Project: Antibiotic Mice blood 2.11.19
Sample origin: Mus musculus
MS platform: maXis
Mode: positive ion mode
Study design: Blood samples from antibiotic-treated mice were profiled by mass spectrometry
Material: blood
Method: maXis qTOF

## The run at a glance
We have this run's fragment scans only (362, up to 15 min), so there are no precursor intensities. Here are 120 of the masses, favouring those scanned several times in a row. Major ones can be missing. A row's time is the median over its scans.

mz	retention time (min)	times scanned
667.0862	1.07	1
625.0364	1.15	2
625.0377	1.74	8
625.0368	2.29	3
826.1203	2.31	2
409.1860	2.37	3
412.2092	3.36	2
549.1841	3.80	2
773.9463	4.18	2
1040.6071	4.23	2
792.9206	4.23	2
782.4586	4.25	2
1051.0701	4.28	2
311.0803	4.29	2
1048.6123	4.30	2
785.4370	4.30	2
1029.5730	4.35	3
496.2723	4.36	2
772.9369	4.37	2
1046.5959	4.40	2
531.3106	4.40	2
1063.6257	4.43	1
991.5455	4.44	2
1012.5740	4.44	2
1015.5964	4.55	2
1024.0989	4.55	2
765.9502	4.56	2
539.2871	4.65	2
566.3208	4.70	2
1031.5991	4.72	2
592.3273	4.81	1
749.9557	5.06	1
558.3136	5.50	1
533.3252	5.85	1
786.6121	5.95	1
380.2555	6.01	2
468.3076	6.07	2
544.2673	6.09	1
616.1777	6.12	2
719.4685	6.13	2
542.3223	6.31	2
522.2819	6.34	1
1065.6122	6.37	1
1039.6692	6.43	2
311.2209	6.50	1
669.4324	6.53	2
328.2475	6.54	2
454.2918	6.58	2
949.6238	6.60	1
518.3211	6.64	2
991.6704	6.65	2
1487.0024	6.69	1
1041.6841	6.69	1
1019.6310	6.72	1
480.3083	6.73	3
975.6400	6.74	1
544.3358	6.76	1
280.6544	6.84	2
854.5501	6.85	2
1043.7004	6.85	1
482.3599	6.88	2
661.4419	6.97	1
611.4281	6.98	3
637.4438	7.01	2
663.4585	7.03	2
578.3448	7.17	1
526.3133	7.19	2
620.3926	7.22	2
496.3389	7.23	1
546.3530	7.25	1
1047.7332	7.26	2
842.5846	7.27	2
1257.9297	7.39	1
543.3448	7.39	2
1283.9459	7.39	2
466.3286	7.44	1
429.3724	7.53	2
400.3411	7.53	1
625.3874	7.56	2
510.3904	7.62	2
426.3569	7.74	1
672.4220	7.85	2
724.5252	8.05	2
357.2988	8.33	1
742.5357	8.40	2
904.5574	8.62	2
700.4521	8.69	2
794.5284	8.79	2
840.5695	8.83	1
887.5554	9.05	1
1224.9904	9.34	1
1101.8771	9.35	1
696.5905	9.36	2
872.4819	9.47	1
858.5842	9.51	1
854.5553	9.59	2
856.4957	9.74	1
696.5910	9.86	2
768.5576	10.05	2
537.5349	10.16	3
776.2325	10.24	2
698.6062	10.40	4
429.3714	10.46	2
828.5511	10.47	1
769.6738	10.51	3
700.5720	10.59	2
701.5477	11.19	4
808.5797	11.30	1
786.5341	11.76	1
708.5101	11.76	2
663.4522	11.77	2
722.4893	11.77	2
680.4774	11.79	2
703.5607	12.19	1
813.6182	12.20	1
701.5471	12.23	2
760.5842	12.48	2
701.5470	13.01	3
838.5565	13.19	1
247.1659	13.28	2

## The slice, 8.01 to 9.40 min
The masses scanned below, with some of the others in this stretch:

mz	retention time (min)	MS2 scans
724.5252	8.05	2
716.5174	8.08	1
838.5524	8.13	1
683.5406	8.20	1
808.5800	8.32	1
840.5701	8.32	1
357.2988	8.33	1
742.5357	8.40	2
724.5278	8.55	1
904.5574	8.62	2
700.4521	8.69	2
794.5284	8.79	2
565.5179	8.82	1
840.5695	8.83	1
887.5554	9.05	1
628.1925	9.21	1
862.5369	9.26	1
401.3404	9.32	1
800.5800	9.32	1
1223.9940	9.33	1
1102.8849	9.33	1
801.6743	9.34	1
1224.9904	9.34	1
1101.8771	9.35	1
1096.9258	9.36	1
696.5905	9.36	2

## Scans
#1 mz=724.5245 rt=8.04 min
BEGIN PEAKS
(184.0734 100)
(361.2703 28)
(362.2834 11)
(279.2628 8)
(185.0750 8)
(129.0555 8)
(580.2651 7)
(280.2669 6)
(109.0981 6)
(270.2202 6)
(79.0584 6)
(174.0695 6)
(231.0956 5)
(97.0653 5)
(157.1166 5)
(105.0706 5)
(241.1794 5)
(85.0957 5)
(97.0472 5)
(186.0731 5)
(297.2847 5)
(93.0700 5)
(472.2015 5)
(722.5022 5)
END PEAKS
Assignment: Ion formula probably C41H75NO7P+. (p = 0.78). Likely class: Glycerophospholipids.
Annotated peaks:
  93.0700 = C7H9+
  97.0653 = C6H9O+
  105.0706 = C8H9+
  129.0555 = C6H9O3+
  241.1794 = C14H25O3+
  270.2202 = C19H28N+
  361.2703 = C23H37O3+

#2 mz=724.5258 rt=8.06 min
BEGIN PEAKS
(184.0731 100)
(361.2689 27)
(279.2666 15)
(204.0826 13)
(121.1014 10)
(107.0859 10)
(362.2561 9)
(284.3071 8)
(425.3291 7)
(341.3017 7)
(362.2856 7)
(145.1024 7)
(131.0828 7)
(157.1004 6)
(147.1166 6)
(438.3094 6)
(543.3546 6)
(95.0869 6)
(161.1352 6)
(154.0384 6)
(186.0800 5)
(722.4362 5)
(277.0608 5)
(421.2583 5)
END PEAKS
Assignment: Ion formula probably C41H75NO7P+. (p = 0.74).
Annotated peaks:
  107.0859 = C8H11+
  121.1014 = C9H13+
  147.1166 = C11H15+
  157.1004 = C12H13+
  277.0608 = C14H14O4P+
  279.2666 = C19H35O+
  341.3017 = C21H41O3+
  362.2856 = C26H36N+

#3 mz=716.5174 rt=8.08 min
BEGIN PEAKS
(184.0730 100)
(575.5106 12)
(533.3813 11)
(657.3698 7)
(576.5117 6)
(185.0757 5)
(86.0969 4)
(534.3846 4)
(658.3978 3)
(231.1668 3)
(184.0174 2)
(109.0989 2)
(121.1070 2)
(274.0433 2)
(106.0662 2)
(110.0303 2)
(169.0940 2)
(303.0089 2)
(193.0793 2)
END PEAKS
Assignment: C39H75NO8P+; most likely C39H74NO8P as [M+H]+. No structure assigned. (p = 0.95). Likely class: Glycerophospholipids.
Annotated peaks:
  86.0969 = C5H12N+
  576.5117 = C33H71NO4P+

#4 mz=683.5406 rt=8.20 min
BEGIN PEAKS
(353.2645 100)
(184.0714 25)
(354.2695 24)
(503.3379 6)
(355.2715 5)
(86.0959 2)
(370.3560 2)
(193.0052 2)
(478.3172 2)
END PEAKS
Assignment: Ion formula C38H76NaO8+; adduct and structure open. (p = 0.95).
Annotated peaks:
  353.2645 = C19H38NaO4+

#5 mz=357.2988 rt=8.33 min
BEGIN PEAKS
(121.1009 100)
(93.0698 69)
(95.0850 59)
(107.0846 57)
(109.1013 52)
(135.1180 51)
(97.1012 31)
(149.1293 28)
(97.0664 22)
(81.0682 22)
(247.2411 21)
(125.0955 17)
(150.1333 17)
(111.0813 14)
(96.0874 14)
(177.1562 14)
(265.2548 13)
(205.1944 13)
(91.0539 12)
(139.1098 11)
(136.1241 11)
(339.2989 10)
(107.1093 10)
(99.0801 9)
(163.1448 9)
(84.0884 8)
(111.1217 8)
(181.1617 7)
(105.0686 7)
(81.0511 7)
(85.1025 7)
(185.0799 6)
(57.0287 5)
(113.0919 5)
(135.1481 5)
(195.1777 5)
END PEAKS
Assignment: Level 3: C21H40O4 | [M+H]+ | MG 18:1 or isomer. Double-bond position and branching are not determined. (monoacylglycerol).
Annotated peaks:
  93.0698 = C7H9+
  95.0850 = C7H11+
  97.1012 = C7H13+
  99.0801 = C6H11O+
  107.0846 = C8H11+
  109.1013 = C8H13+
  111.0813 = C7H11O+
  121.1009 = C9H13+
  125.0955 = C8H13O+
  247.2411 = C18H31+

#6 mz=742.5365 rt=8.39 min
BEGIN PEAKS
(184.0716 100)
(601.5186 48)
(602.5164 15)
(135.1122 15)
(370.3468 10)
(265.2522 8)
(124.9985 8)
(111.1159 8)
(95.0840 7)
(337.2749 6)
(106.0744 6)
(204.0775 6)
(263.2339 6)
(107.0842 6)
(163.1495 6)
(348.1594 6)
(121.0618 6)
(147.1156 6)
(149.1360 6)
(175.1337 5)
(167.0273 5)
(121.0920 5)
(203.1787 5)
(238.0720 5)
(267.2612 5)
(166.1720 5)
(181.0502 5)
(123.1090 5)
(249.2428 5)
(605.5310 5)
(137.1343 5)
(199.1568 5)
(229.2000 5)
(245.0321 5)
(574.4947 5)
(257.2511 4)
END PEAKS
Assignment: Ion formula C41H77NO8P+; adduct and structure open. (p = 0.99).
Annotated peaks:
  95.0840 = C7H11+
  107.0842 = C8H11+
  111.1159 = C8H15+
  124.9985 = C2H6O4P+
  147.1156 = C11H15+
  175.1337 = C9H19O3+
  181.0502 = C9H9O4+
  203.1787 = C15H23+
  204.0775 = C8H15NO3P+
  238.0720 = C11H12NO5+
  265.2522 = C18H33O+
  337.2749 = C21H37O3+
  370.3468 = C26H44N+
  601.5186 = C39H69O4+
  602.5164 = C38H68NO4+

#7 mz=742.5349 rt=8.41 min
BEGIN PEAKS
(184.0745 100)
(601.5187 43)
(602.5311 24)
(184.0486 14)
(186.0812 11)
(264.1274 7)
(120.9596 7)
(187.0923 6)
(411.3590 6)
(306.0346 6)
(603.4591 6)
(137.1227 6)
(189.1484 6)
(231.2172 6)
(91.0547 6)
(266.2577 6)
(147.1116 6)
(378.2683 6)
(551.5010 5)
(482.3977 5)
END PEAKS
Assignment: Ion formula C41H77NO8P+; adduct and structure open. (p = 0.98). Likely class: Glycerophospholipids.
Annotated peaks:
  91.0547 = C7H7+
  189.1484 = C10H21O3+
  411.3590 = C29H47O+
  482.3977 = C25H57NO5P+
  551.5010 = C35H67O4+
  601.5187 = C39H69O4+

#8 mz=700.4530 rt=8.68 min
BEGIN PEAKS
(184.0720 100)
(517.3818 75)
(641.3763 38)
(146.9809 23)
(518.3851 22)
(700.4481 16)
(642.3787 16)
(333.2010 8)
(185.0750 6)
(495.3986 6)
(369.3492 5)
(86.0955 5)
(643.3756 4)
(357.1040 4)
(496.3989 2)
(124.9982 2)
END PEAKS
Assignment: Ion formula C35H68NNaO9P+; adduct and structure open. (p = 0.98). Likely class: Glycerophospholipids.
Annotated peaks:
  86.0955 = C5H12N+
  146.9809 = C2H5NaO4P+
  333.2010 = C18H30NaO4+
  641.3763 = C32H59NaO9P+ (loss of C3H9N)
  700.4481 = C35H68NNaO9P+ (precursor)

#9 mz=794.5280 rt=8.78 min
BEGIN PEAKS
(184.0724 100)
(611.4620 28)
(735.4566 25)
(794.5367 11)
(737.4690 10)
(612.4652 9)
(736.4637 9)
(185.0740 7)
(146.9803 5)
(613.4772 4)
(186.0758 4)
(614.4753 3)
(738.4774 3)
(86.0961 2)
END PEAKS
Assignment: Ion formula probably C42H78NNaO9P+. A better scan would help confirm this. (p = 0.79).
Annotated peaks:
  146.9803 = C2H5NaO4P+
  735.4566 = C39H69NaO9P+ (loss of C3H9N)
  737.4690 = C39H71NaO9P+ (loss of C3H7N)
  794.5367 = C42H78NNaO9P+ (precursor)

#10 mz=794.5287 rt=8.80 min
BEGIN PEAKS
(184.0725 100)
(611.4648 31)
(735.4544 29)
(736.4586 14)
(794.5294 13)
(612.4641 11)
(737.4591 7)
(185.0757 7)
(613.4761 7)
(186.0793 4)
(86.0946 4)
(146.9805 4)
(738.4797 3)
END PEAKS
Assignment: Ion formula probably C42H78NNaO9P+. (p = 0.79). Likely class: Glycerophospholipids. A better scan would help confirm this.
Annotated peaks:
  146.9805 = C2H5NaO4P+
  735.4544 = C39H69NaO9P+ (loss of C3H9N)
  794.5294 = C42H78NNaO9P+ (precursor)

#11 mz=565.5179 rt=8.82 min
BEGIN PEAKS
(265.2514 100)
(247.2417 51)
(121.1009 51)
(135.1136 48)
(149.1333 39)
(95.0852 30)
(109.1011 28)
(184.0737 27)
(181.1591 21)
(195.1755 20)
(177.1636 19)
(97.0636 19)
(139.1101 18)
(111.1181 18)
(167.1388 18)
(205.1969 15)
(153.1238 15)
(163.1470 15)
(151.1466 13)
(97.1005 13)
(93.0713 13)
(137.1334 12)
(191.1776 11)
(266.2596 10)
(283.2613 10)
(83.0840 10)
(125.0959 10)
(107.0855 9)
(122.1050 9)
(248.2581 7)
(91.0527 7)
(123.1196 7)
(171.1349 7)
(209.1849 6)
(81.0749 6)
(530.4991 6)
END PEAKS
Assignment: Ion formula C36H69O4+; adduct and structure open. (p = 1.00).
Annotated peaks:
  83.0840 = C6H11+
  91.0527 = C7H7+
  95.0852 = C7H11+
  97.0636 = C6H9O+
  97.1005 = C7H13+
  107.0855 = C8H11+
  109.1011 = C8H13+
  121.1009 = C9H13+
  125.0959 = C8H13O+
  137.1334 = C10H17+
  149.1333 = C11H17+
  151.1466 = C11H19+
  163.1470 = C12H19+
  177.1636 = C13H21+
  181.1591 = C12H21O+
  191.1776 = C14H23+
  195.1755 = C13H23O+
  247.2417 = C18H31+
  265.2514 = C18H33O+
  283.2613 = C18H35O2+

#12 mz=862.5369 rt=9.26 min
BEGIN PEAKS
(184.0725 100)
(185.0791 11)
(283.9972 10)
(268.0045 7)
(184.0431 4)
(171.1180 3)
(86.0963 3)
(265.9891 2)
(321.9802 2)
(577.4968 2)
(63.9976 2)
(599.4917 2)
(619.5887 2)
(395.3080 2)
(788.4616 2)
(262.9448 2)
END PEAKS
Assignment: Tentatively the lipid PC 38:5;O (C46H82NO9P, [M+K]+). Another ion of the same compound would help confirm this. (p = 0.58).
Annotated peaks:
  185.0791 = C9H13O4+

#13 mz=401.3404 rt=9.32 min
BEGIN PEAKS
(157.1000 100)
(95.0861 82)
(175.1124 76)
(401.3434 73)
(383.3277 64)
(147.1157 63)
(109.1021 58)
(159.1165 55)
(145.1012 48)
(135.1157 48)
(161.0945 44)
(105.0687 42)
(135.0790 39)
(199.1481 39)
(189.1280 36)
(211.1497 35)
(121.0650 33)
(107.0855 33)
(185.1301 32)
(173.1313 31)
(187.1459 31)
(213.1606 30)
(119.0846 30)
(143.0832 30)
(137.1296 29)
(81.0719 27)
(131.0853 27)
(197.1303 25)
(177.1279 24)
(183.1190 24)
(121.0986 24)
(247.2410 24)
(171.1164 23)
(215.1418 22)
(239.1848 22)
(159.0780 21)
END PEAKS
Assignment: Ion formula C27H45O2+; adduct and structure open. (p = 1.00). Likely class: Steroids and steroid derivatives.
Annotated peaks:
  95.0861 = C7H11+
  105.0687 = C8H9+
  107.0855 = C8H11+
  109.1021 = C8H13+
  119.0846 = C9H11+
  121.0650 = C8H9O+
  131.0853 = C10H11+
  135.0790 = C9H11O+
  135.1157 = C10H15+
  145.1012 = C11H13+
  147.1157 = C11H15+
  157.1000 = C12H13+
  159.1165 = C12H15+
  161.0945 = C11H13O+
  171.1164 = C13H15+
  173.1313 = C13H17+
  175.1124 = C12H15O+
  177.1279 = C12H17O+
  189.1280 = C13H17O+
  199.1481 = C15H19+
  215.1418 = C15H19O+
  247.2410 = C18H31+
  383.3277 = C27H43O+ (loss of H2O)
  401.3434 = C27H45O2+ (precursor)

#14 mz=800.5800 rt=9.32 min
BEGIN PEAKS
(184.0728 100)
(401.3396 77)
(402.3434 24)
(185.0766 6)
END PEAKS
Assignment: Likely the lipid PC 36:3;O (C44H82NO9P, [M+H]+). (p = 0.72).
Annotated peaks:
  401.3396 = C27H45O2+

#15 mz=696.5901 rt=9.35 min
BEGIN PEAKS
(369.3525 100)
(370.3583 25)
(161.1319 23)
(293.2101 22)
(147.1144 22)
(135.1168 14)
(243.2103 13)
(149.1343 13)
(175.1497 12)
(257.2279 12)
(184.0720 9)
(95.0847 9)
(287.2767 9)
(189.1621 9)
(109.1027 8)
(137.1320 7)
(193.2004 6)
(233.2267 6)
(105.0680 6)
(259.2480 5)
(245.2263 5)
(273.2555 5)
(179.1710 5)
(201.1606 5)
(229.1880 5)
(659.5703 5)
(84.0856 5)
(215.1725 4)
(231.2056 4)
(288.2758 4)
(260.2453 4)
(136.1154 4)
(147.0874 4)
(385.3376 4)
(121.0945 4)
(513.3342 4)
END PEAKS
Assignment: C45H78NO4+; most likely C45H74O4 as [M+NH4]+. No structure assigned. (p = 0.76). Likely class: Steroids and steroid derivatives.
Annotated peaks:
  95.0847 = C7H11+
  135.1168 = C10H15+
  137.1320 = C10H17+
  161.1319 = C12H17+
  189.1621 = C14H21+
  233.2267 = C17H29+
  243.2103 = C18H27+
  245.2263 = C18H29+
  257.2279 = C19H29+
  273.2555 = C20H33+
  293.2101 = C18H29O3+
  369.3525 = C27H45+

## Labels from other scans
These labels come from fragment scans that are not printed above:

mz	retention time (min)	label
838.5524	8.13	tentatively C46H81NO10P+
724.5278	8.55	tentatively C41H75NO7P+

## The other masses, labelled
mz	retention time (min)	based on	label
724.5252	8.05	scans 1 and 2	tentatively C41H75NO7P+
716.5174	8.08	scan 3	probably C39H74NO8P [M+H]+
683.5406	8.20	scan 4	C38H76NaO8+
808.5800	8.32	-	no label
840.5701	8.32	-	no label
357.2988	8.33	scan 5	tentatively MG 18:1 or an isomer, C21H40O4 [M+H]+
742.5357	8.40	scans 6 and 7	C41H77NO8P+
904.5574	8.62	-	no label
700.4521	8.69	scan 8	C35H68NNaO9P+
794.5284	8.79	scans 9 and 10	tentatively C42H78NNaO9P+
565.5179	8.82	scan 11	C36H69O4+
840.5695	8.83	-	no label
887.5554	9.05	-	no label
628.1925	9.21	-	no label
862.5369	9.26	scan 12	tentatively PC 38:5;O, C46H82NO9P [M+K]+
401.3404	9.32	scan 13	C27H45O2+
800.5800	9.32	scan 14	likely PC 36:3;O, C44H82NO9P [M+H]+
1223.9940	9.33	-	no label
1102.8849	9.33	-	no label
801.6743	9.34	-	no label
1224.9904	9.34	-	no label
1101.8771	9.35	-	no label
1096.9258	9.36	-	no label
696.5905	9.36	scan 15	probably C45H74O4 [M+NH4]+